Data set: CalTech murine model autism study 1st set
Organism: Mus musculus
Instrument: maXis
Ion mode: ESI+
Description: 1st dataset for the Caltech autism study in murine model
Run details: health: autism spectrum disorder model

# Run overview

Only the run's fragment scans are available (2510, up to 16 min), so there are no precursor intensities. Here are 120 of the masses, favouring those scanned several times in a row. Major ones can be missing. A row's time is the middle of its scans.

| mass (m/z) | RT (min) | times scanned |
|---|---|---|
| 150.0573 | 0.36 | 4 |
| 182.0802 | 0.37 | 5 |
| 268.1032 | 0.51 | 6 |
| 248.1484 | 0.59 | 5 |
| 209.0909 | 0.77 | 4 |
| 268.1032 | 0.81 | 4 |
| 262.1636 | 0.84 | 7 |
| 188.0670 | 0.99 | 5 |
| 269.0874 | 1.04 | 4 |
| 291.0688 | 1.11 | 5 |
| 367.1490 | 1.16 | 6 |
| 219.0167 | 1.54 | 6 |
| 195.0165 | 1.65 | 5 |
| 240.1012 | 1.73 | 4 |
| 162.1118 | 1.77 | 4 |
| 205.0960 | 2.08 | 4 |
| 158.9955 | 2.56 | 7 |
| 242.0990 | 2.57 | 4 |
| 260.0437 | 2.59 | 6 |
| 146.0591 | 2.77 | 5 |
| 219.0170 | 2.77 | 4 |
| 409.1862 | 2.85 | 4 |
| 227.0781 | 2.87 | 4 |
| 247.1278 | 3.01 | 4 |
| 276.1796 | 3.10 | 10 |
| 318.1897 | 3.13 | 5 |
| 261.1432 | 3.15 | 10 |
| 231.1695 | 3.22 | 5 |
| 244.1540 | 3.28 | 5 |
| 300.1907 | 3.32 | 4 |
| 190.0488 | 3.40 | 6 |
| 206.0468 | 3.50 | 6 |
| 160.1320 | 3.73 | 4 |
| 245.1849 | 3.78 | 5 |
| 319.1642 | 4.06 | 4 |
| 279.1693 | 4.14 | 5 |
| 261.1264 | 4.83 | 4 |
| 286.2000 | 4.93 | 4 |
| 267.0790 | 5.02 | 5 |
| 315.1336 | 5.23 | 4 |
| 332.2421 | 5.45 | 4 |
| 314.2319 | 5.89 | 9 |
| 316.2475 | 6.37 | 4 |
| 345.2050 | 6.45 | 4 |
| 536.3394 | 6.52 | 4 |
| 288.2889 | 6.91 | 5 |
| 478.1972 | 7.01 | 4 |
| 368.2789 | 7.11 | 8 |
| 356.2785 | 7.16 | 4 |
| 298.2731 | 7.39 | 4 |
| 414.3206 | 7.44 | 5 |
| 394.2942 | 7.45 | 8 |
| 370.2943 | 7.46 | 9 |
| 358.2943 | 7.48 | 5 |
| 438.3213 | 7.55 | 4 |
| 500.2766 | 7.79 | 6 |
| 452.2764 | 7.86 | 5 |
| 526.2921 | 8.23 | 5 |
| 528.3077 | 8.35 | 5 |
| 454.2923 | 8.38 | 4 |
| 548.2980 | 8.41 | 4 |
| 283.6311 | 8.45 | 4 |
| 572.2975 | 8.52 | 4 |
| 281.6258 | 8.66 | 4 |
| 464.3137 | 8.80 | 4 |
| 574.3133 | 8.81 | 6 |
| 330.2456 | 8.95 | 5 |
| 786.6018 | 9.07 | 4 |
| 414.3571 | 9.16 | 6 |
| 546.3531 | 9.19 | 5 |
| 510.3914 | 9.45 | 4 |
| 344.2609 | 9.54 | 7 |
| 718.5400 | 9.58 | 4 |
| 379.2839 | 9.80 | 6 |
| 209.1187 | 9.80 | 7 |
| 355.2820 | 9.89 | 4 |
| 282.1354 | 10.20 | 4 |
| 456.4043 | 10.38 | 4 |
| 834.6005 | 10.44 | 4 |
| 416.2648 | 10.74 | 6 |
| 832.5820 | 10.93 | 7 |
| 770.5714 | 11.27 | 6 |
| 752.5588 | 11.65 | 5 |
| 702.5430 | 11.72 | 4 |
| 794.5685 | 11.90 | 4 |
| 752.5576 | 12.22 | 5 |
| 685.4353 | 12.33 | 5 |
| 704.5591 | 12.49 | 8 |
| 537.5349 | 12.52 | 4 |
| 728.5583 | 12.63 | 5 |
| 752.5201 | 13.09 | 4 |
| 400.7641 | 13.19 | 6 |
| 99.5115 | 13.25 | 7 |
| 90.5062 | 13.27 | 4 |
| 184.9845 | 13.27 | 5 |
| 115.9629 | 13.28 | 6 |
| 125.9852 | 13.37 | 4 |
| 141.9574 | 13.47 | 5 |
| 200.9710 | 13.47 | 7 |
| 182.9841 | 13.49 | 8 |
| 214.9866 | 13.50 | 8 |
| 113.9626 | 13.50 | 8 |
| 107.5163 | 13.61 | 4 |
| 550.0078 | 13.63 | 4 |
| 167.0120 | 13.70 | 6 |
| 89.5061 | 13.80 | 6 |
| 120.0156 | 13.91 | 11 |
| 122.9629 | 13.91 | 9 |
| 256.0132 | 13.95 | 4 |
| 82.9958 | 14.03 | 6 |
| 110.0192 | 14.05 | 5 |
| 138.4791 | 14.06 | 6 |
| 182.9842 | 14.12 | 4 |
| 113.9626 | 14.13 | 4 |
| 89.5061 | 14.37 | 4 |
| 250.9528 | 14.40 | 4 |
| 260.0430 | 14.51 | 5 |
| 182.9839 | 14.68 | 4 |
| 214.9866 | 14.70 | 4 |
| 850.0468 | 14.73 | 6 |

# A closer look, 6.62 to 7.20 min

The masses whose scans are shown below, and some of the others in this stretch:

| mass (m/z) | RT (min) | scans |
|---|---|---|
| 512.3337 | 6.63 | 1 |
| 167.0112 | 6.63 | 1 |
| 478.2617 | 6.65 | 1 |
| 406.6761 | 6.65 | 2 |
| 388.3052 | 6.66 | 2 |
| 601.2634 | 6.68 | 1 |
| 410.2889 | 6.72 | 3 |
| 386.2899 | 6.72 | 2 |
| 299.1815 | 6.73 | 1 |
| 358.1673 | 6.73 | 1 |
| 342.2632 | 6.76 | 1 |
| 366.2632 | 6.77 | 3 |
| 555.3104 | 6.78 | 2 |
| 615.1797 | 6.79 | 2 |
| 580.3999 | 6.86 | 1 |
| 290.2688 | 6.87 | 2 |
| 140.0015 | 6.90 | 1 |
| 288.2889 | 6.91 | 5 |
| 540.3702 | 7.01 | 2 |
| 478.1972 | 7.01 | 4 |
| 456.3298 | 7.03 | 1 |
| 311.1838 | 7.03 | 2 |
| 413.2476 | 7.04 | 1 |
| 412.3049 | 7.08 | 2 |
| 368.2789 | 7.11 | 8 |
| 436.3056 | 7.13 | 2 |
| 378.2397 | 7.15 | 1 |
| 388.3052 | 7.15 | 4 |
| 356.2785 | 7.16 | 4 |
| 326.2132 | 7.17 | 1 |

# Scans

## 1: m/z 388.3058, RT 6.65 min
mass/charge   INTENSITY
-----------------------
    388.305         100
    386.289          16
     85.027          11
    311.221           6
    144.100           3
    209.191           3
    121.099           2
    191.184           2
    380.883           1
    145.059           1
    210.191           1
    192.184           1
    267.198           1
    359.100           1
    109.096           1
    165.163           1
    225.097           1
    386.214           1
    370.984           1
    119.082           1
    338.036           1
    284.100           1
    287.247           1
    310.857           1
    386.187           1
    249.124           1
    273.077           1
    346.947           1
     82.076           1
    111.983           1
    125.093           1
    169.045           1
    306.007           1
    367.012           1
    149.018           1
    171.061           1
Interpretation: [M+H]+ of CAR 14:0;O, C21H41NO5 (rule-based lipid annotation).
Annotated peaks:
388.305 precursor
311.221 C18H31O4+
165.163 C12H21+
144.100 C7H14NO2+
85.027 C4H5O2+

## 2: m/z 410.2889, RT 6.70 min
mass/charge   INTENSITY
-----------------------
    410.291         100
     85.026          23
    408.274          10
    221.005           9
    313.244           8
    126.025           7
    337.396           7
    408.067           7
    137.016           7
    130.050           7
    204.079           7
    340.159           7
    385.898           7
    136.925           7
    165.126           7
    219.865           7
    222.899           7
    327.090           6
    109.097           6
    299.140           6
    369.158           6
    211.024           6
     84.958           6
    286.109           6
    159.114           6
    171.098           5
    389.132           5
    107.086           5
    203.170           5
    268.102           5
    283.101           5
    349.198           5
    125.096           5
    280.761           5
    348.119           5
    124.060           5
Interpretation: Comes out with scan 1, and the two masses fit one molecule, C21H41NO5, as [M+H]+ there and [M+Na]+ here. Going by this scan only: Best ion formula, uncertain: C23H40NO5+.

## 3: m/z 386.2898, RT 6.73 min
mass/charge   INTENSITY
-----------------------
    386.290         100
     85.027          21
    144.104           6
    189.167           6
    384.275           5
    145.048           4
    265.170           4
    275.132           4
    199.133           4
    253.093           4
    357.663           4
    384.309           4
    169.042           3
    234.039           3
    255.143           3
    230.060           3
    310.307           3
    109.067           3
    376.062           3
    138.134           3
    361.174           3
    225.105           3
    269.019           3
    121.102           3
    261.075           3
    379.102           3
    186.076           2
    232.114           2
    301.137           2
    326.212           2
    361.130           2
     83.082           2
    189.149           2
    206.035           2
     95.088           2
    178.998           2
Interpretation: Best ion formula, uncertain: C21H40NO5+.

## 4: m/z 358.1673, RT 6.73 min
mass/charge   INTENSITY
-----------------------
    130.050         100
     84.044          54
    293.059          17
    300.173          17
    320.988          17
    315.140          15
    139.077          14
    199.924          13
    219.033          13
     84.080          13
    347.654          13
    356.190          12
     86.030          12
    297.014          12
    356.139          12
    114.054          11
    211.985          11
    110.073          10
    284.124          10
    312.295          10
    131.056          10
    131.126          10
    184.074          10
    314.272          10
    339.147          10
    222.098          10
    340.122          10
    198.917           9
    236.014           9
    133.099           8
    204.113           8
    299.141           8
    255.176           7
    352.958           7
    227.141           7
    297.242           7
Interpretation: Small ions: 84.080 C5H10N+, 84.044 C4H6NO+. Often a marker: 84.044 (glutamate or glutamine fragment); isomers are possible.

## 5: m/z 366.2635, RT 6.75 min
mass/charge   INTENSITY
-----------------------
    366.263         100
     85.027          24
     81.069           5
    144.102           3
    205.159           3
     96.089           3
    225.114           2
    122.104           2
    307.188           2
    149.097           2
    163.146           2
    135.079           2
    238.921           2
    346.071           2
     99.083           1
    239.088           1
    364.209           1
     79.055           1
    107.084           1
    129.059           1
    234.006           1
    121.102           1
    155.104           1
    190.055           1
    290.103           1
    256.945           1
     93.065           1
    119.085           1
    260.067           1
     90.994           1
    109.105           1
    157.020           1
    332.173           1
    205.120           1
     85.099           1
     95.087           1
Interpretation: [M+H]+ of CAR 14:3, C21H35NO4 (rule-based lipid annotation). Double-bond position and branching are not determined.
Annotated peaks:
366.263 precursor
307.188 C18H27O4+ (loss of C3H9N)
205.159 C14H21O+
205.120 C13H17O2+
163.146 C12H19+
144.102 C7H14NO2+
135.079 C9H11O+
121.102 C9H13+
119.085 C9H11+
85.027 C4H5O2+
81.069 C6H9+
79.055 C6H7+

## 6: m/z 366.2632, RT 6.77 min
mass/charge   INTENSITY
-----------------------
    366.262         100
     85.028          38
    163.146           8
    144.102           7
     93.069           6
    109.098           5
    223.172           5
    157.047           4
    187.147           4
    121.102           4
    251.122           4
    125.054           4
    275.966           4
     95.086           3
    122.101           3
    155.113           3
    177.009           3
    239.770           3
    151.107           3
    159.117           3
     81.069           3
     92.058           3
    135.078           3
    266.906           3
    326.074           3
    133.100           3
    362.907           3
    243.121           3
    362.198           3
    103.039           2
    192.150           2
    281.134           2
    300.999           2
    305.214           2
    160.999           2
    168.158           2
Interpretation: Ion formula C21H36NO4+; adduct and structure open. (p = 0.93).
Annotated peaks:
366.262 precursor
187.147 C14H19+
163.146 C12H19+
159.117 C12H15+
144.102 C7H14NO2+
133.100 C10H13+
103.039 C4H7O3+
95.086 C7H11+
93.069 C7H9+
85.028 C4H5O2+
81.069 C6H9+

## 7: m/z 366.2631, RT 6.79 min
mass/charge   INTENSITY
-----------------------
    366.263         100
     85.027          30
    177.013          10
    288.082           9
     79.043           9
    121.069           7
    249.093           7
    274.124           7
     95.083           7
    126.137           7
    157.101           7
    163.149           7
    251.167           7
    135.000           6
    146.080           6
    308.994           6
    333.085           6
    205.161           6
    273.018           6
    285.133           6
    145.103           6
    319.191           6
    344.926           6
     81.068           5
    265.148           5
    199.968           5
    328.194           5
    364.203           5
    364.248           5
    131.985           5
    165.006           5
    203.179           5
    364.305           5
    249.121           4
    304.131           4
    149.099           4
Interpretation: Best ion formula, uncertain: C21H36NO4+.

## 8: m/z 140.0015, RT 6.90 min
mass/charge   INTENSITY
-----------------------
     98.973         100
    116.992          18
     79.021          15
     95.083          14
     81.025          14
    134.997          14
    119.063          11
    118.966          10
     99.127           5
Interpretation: Ion formula C2H6NO4S+; adduct and structure open. A better scan would help confirm this. (p = 0.91).
Annotated peaks:
98.973 H3O4S+ (loss of C2H3N)

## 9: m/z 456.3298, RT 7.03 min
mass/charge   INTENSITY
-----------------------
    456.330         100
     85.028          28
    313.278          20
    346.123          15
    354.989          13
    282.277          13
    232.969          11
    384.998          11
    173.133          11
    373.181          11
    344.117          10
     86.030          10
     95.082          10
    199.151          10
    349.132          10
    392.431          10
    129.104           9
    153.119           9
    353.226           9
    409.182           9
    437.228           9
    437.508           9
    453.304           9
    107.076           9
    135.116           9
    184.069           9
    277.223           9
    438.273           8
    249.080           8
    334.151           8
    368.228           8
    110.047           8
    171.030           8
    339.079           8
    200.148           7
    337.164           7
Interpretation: Small ions: 135.116 C10H15+, 85.028 C4H5O2+.

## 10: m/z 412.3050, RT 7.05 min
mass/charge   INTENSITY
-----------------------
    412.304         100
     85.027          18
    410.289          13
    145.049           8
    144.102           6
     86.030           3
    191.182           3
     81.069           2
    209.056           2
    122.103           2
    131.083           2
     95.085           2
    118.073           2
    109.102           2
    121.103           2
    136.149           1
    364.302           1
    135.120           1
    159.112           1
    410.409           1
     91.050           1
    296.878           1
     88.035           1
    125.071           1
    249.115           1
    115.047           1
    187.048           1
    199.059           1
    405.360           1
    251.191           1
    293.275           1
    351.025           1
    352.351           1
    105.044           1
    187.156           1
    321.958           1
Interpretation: Level 3: CAR 16:2;O | C23H41NO5 | [M+H]+.
Annotated peaks:
412.304 precursor
199.059 C9H11O5+
145.049 C6H9O4+
144.102 C7H14NO2+
109.102 C8H13+
95.085 C7H11+
85.027 C4H5O2+
81.069 C6H9+

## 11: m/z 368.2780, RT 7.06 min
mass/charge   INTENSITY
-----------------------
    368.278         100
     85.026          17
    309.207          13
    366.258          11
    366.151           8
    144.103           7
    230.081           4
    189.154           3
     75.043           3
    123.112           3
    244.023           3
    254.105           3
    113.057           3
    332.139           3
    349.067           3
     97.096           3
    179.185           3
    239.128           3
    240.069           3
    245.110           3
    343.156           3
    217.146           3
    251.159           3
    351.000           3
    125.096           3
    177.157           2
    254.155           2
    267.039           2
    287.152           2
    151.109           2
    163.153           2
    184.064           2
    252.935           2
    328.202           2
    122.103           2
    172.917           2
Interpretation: Best ion formula, uncertain: C21H38NO4+.

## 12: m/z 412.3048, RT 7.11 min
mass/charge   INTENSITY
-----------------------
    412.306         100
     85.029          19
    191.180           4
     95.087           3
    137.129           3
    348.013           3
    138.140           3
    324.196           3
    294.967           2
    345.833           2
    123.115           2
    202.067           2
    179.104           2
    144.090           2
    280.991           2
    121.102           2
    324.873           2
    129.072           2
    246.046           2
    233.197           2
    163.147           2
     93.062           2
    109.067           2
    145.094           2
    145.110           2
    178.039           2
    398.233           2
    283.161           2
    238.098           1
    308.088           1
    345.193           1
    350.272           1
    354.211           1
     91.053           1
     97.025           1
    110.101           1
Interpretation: Best ion formula, uncertain: C23H42NO5+. (p = 0.81).
Annotated peaks:
412.306 precursor
191.180 C14H23+
163.147 C12H19+
123.115 C9H15+
121.102 C9H13+
91.053 C7H7+
85.029 C4H5O2+

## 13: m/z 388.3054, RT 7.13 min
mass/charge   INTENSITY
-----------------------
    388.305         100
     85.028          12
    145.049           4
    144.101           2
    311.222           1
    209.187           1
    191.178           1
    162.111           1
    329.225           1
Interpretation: Lipid: CAR 14:0;O (C21H41NO5, [M+H]+).
Annotated peaks:
388.305 precursor
311.222 C18H31O4+
191.178 C14H23+
162.111 C7H16NO3+
145.049 C6H9O4+
144.101 C7H14NO2+
85.028 C4H5O2+

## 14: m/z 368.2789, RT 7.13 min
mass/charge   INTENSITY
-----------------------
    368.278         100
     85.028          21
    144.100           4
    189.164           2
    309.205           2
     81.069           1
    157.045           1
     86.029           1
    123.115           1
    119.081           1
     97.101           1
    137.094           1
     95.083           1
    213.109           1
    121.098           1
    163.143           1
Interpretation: Level 3: CAR 14:2 | C21H37NO4 | [M+H]+. The chain is known only by its carbons and double bonds.
Annotated peaks:
368.278 precursor
309.205 C18H29O4+ (loss of C3H9N)
189.164 C14H21+
144.100 C7H14NO2+
123.115 C9H15+
85.028 C4H5O2+
81.069 C6H9+

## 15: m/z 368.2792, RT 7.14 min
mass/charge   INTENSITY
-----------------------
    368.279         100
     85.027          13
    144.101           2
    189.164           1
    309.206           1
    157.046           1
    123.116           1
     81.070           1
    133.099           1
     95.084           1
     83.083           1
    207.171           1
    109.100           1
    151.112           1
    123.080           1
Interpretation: acylcarnitine; CAR 14:2; C21H37NO4; [M+H]+.
Annotated peaks:
368.279 precursor
309.206 C18H29O4+ (loss of C3H9N)
189.164 C14H21+
151.112 C10H15O+
144.101 C7H14NO2+
123.116 C9H15+
109.100 C8H13+
85.027 C4H5O2+
81.070 C6H9+

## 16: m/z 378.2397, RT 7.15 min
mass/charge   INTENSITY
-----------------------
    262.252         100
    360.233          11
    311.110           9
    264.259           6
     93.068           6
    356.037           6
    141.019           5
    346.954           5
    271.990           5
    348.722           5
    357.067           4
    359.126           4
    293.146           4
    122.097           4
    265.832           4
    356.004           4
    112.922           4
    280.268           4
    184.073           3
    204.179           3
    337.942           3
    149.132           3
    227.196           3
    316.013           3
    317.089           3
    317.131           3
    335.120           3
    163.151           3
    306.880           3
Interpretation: Best ion formula, uncertain: C18H37NO5P+.

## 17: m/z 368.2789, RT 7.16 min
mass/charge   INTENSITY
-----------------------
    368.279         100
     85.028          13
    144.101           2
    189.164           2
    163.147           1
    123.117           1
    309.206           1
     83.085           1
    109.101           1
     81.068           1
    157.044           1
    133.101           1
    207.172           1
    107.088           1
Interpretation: Fragments are those of a acylcarnitine. Mass fits CAR 14:2, C21H37NO4, as [M+H]+.
Annotated peaks:
368.279 precursor
309.206 C18H29O4+ (loss of C3H9N)
207.172 C14H23O+
189.164 C14H21+
163.147 C12H19+
144.101 C7H14NO2+
133.101 C10H13+
109.101 C8H13+
85.028 C4H5O2+
83.085 C6H11+
81.068 C6H9+

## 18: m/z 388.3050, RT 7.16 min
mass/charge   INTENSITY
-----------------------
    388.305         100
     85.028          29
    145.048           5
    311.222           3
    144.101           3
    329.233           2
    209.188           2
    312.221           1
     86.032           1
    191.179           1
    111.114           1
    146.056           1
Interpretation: Fragments are those of a acylcarnitine. Mass fits CAR 14:0;O, C21H41NO5, as [M+H]+.
Annotated peaks:
388.305 precursor
311.222 C18H31O4+
209.188 C14H25O+
145.048 C6H9O4+
144.101 C7H14NO2+
85.028 C4H5O2+

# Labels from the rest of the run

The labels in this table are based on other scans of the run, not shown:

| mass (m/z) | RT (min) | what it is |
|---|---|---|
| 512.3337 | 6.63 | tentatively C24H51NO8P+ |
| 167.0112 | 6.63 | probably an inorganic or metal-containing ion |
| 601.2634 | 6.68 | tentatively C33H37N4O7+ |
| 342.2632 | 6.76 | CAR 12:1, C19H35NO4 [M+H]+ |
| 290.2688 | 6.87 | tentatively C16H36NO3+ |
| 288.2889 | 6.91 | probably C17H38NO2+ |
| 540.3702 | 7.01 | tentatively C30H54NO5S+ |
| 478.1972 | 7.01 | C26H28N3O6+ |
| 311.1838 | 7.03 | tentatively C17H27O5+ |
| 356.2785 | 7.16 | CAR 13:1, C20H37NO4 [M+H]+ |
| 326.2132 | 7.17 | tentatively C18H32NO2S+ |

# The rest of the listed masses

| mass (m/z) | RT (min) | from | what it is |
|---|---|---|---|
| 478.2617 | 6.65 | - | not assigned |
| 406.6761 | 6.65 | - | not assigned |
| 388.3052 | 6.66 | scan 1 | CAR 14:0;O, C21H41NO5 [M+H]+ |
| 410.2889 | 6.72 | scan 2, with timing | tentatively C23H40NO5+, though it may just be [M+Na]+ of the molecule that gives 388.3052 (CAR 14:0;O) |
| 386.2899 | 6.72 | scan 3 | tentatively C21H40NO5+ |
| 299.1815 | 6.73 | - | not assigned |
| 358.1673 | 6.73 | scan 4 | not assigned |
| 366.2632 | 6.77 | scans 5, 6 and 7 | CAR 14:3, C21H35NO4 [M+H]+ |
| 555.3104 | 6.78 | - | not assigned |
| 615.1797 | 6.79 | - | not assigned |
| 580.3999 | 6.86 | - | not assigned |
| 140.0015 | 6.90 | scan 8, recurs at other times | probably C2H6NO4S+ (perhaps background, or a peak's tail) |
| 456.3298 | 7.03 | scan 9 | not assigned |
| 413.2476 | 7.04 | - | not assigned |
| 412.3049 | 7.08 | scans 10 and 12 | CAR 16:2;O, C23H41NO5 [M+H]+ |
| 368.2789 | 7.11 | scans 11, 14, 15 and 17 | CAR 14:2, C21H37NO4 [M+H]+ |
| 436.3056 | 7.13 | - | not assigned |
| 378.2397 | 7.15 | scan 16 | tentatively C18H37NO5P+ |
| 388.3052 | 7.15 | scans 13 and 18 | CAR 14:0;O, C21H41NO5 [M+H]+ |